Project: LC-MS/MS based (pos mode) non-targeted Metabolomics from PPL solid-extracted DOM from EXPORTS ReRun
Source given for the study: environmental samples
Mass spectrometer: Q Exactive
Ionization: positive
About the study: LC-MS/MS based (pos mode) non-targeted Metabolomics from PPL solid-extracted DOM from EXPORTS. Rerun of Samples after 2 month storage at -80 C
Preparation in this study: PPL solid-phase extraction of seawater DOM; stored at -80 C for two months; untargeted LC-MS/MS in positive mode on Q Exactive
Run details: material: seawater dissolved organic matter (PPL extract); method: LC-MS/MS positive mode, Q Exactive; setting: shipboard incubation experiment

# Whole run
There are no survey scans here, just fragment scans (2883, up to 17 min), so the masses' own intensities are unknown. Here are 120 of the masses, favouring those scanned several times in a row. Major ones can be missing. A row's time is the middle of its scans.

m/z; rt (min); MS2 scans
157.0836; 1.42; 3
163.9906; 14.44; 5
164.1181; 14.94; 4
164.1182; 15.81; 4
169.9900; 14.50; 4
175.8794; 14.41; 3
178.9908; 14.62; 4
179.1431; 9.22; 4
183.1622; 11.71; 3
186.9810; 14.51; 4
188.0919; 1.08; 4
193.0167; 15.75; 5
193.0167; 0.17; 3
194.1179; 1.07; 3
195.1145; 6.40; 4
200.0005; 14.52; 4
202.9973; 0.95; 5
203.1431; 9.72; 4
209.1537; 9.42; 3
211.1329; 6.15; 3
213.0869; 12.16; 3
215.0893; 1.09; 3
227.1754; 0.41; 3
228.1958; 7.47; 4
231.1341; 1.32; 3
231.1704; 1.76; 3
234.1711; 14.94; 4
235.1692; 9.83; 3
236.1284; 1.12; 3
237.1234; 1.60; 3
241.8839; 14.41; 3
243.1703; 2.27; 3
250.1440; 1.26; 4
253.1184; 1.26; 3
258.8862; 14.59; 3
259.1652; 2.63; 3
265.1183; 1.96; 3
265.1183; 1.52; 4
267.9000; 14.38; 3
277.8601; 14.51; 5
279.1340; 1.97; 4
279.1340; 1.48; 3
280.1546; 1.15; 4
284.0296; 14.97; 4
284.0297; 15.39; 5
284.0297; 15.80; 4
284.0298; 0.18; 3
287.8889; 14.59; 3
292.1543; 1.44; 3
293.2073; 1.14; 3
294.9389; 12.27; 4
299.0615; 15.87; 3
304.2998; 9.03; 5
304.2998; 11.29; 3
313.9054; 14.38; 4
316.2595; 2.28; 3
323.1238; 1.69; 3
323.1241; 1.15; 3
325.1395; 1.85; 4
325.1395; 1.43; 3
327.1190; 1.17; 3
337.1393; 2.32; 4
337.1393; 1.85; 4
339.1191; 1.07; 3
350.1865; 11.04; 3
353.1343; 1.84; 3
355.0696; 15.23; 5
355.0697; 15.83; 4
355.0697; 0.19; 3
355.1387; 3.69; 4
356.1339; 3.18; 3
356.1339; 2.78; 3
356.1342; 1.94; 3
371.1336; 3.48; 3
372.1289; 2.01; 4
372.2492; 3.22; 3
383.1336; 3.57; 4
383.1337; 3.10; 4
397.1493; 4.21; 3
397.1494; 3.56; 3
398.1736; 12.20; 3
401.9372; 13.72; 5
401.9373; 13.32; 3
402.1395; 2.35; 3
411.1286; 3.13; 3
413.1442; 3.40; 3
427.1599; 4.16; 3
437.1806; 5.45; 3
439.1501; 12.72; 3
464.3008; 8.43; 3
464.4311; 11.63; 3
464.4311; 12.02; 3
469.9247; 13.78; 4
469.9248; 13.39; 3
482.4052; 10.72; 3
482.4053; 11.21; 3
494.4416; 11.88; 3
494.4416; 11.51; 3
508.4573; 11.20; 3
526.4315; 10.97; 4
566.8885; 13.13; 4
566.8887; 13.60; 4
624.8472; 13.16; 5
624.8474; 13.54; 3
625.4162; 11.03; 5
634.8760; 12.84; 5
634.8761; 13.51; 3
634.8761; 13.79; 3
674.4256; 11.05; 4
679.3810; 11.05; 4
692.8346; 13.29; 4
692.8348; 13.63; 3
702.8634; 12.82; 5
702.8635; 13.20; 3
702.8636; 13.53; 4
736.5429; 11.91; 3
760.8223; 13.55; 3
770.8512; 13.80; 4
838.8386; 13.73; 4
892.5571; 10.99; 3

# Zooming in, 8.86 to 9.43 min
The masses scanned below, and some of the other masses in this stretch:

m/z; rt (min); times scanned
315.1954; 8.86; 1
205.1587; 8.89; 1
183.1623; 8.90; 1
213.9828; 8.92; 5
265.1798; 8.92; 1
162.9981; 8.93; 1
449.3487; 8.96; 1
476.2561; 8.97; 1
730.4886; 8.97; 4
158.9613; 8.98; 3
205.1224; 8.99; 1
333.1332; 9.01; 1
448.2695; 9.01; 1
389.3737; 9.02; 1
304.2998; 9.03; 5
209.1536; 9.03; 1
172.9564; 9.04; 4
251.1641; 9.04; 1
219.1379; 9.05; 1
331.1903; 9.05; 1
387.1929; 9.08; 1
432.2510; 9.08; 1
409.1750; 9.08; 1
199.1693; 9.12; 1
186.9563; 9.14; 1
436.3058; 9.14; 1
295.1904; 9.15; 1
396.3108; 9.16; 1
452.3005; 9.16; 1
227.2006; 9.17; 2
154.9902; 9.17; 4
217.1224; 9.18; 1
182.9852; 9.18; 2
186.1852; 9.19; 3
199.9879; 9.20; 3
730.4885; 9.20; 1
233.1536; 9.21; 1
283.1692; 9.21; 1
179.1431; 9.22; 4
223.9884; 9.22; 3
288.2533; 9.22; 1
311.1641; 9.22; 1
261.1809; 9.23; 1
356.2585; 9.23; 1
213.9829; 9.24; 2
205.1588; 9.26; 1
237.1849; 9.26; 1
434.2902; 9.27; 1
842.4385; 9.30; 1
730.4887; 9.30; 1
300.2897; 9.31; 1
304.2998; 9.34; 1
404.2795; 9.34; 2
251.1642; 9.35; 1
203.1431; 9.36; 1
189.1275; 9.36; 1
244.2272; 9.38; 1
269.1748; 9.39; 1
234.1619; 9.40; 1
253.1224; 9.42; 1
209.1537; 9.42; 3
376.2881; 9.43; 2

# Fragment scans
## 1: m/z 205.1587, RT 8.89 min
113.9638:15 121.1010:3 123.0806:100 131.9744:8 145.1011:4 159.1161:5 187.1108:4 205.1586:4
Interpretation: The ion is C14H21O+. This scan alone may not settle the call. Confidence 0.98.
Peaks: 123.0806 C8H11O+ | 145.1011 C11H13+ | 205.1586 C14H21O+ (precursor)

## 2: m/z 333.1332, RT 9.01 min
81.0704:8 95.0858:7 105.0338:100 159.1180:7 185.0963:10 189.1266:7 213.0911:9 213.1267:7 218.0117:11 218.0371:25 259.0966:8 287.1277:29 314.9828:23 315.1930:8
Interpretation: Tentative composition C18H21O6+. Confidence 0.88.
Peaks: 81.0704 C6H9+ | 95.0858 C7H11+ | 105.0338 C7H5O+ | 159.1180 C12H15+ | 185.0963 C13H13O+ | 213.0911 C14H13O2+ | 259.0966 C15H15O4+ | 287.1277 C17H19O4+

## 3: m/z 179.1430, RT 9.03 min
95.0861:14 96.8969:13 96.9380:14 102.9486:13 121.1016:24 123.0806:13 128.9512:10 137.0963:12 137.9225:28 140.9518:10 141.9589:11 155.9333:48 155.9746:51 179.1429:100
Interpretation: The ion is C12H19O+. This scan alone may not settle the call.

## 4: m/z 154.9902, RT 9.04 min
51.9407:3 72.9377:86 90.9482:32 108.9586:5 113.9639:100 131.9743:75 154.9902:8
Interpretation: Likely inorganic or metal-containing ion. Confidence 0.80.

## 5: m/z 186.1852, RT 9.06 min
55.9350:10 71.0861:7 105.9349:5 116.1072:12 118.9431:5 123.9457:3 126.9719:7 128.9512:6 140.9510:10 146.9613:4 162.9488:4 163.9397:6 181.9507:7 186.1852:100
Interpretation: Ion C11H24NO+, likely [M+H]+ of C11H23NO; structure open.

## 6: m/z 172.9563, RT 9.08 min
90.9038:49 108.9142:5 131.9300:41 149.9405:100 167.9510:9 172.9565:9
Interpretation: Likely inorganic or metal-containing ion. Confidence 0.80.

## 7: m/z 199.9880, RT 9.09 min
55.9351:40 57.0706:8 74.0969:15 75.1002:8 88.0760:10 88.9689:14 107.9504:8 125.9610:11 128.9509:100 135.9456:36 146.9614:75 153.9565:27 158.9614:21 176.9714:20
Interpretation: Likely inorganic or metal-containing ion. Confidence 0.80.

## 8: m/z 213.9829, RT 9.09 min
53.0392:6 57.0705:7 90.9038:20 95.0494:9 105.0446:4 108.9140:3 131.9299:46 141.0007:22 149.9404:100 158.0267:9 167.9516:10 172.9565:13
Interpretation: Likely inorganic or metal-containing ion. This scan alone may not settle the call. Confidence 0.78.

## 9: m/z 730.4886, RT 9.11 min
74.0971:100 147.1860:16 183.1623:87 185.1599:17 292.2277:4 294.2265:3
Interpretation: Low-mass fragments fit 74.0971 C4H12N+. Ranked ion formulas (unconfirmed): C42H68NO9+ 0.44.

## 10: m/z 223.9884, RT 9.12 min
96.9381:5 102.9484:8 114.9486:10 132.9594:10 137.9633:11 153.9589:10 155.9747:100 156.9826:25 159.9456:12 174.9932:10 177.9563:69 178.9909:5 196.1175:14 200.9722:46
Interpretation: Likely inorganic or metal-containing ion. Confidence 0.80.

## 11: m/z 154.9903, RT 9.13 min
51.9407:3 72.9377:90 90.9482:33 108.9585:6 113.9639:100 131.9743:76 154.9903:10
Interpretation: Likely inorganic or metal-containing ion. Confidence 0.80.

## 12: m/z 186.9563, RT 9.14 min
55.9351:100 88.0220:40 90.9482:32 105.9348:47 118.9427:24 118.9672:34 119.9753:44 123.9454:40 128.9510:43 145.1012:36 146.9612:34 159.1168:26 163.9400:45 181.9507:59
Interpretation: Likely inorganic or metal-containing ion. Confidence 0.80.

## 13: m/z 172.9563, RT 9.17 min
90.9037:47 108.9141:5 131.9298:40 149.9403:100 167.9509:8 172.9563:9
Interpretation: Likely inorganic or metal-containing ion. Confidence 0.80.

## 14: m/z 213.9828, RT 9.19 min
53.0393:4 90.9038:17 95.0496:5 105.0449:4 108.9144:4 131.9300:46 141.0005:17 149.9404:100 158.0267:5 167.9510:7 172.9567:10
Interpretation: Likely inorganic or metal-containing ion. This scan alone may not settle the call. Confidence 0.78.

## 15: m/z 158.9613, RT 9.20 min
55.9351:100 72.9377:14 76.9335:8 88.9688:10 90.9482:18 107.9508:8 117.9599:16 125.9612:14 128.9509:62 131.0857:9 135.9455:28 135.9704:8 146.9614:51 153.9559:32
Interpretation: Likely salt cluster ion. Confidence 0.80.

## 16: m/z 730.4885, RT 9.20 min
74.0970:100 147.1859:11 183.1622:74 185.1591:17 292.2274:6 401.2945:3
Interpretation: Ranked ion formulas (unconfirmed): C42H68NO9+ 0.56. The first would be C42H67NO9 as [M+H]+. Assuming C42H68NO9+: peaks explained: 292.2274 C18H30NO2+, 74.0970 C4H12N+.

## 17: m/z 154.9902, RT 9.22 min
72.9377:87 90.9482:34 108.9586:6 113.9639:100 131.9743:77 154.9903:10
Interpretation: Likely inorganic or metal-containing ion. Confidence 0.80.

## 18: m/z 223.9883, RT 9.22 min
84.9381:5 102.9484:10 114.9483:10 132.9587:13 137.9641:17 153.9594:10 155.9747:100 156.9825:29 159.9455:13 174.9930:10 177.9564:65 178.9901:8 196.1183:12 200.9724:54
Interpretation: Likely inorganic or metal-containing ion. Confidence 0.80.

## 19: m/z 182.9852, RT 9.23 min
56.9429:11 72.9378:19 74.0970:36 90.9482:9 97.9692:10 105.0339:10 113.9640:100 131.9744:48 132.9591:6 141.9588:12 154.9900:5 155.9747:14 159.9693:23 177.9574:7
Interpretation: Likely inorganic or metal-containing ion. Confidence 0.80.

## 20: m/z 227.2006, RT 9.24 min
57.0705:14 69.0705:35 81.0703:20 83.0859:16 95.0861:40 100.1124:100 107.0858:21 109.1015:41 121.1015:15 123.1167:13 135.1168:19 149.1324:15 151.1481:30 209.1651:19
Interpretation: Ion C14H27O2+, likely [M+H]+ of C14H26O2; structure open. Confidence 0.88.
Peaks: 57.0705 C4H9+ | 69.0705 C5H9+ | 81.0703 C6H9+ | 83.0859 C6H11+ | 95.0861 C7H11+ | 107.0858 C8H11+ | 109.1015 C8H13+ | 121.1015 C9H13+ | 123.1167 C9H15+ | 149.1324 C11H17+ | 151.1481 C11H19+

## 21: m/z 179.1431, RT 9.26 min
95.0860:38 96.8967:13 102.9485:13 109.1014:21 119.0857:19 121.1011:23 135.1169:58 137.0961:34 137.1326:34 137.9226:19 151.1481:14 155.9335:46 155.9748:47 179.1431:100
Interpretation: Ion C12H19O+, likely [M+H]+ of C12H18O; structure open. Confidence 0.81.
Peaks: 95.0860 C7H11+ | 109.1014 C8H13+ | 119.0857 C9H11+ | 121.1011 C9H13+ | 135.1169 C10H15+ | 137.0961 C9H13O+ | 137.1326 C10H17+ | 151.1481 C11H19+ | 179.1431 C12H19O+ (precursor)

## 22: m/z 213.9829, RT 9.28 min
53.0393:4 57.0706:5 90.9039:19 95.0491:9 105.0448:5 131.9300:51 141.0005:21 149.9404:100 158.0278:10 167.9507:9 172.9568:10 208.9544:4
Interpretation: Likely inorganic or metal-containing ion. This scan alone may not settle the call. Confidence 0.78.

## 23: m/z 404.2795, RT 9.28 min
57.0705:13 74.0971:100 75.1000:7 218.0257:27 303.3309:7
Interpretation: Tentative composition C24H38NO4+. Another ion of the same compound would help confirm this. Confidence 0.59.
Peaks: 57.0705 C4H9+ | 74.0971 C4H12N+

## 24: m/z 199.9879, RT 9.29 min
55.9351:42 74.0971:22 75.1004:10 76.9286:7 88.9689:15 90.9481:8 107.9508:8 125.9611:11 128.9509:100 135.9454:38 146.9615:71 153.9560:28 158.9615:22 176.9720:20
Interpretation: Likely inorganic or metal-containing ion. Confidence 0.80.

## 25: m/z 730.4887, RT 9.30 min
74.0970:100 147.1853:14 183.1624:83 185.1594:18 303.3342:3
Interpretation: Low-mass fragments fit 74.0970 C4H12N+. Ranked ion formulas (unconfirmed): C42H68NO9+ 0.40.

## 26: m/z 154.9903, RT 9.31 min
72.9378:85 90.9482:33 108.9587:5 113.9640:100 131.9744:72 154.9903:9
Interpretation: Likely inorganic or metal-containing ion. Confidence 0.80.

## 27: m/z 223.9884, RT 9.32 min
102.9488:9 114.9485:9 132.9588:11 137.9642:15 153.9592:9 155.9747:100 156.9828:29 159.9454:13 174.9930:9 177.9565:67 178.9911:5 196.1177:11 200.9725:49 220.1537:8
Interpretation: Likely inorganic or metal-containing ion. Confidence 0.80.

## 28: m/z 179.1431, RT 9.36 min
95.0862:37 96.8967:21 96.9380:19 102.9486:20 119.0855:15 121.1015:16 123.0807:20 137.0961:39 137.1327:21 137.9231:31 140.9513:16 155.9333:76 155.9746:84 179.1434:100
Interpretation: The ion is C12H19O+. This scan alone may not settle the call.

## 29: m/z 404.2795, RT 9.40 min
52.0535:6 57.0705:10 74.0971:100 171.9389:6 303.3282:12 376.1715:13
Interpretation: Ranked ion formulas (unconfirmed): C24H38NO4+ 0.67. The first would be C24H37NO4 as [M+H]+. Assuming C24H38NO4+: fragment formulas: 74.0971 C4H12N+, 57.0705 C4H9+.

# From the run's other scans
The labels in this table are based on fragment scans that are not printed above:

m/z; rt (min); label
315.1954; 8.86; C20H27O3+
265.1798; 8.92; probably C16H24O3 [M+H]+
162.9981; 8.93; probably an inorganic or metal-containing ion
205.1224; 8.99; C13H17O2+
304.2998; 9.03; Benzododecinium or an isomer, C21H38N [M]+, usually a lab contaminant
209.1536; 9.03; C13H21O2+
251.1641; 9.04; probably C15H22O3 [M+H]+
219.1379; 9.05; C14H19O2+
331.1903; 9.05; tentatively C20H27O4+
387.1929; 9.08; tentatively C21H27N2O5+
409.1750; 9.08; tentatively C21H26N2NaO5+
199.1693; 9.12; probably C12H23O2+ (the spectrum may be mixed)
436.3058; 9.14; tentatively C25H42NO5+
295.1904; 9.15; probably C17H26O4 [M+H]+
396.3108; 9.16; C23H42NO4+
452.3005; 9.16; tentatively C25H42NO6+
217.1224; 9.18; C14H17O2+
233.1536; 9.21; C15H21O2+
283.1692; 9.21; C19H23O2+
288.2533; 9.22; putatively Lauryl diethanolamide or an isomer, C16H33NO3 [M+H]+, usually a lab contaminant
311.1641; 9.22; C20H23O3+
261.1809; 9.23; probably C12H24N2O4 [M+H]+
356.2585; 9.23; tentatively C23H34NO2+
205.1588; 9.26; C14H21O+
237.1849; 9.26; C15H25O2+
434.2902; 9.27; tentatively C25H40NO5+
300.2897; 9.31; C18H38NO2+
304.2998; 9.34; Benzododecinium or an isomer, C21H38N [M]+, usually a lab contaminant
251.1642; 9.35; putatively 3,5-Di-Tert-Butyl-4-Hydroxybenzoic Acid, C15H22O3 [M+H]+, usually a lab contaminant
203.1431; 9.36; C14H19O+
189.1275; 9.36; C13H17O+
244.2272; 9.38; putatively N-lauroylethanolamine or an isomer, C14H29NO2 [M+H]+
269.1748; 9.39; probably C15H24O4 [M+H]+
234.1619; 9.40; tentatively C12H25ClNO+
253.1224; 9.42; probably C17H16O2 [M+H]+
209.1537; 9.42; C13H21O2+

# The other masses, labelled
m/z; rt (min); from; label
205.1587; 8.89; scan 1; probably C14H21O+
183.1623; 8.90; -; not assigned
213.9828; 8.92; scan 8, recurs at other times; probably an inorganic or metal-containing ion (perhaps background, or a peak's tail)
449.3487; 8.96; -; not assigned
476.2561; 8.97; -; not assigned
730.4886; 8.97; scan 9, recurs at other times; not assigned (perhaps background, or a peak's tail)
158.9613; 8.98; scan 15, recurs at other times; probably a salt cluster ion (perhaps background, or a peak's tail)
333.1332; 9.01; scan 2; tentatively C18H21O6+
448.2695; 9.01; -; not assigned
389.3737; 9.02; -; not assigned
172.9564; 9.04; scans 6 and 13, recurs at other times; probably an inorganic or metal-containing ion (perhaps background, or a peak's tail)
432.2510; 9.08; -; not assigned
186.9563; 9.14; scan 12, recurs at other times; probably an inorganic or metal-containing ion (perhaps background, or a peak's tail)
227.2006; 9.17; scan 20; probably C14H26O2 [M+H]+
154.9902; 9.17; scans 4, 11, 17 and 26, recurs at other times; probably an inorganic or metal-containing ion (perhaps background, or a peak's tail)
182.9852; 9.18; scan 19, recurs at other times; probably an inorganic or metal-containing ion (perhaps background, or a peak's tail)
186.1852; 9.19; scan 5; probably C11H23NO [M+H]+
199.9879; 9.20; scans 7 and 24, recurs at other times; probably an inorganic or metal-containing ion (perhaps background, or a peak's tail)
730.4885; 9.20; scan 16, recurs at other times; not assigned (perhaps background, or a peak's tail)
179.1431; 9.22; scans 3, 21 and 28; probably C12H18O [M+H]+
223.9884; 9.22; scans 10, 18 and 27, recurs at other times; probably an inorganic or metal-containing ion (perhaps background, or a peak's tail)
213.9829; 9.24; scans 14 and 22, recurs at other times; probably an inorganic or metal-containing ion (perhaps background, or a peak's tail)
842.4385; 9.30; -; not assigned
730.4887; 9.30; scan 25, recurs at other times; not assigned (perhaps background, or a peak's tail)
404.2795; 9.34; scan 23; tentatively C24H38NO4+
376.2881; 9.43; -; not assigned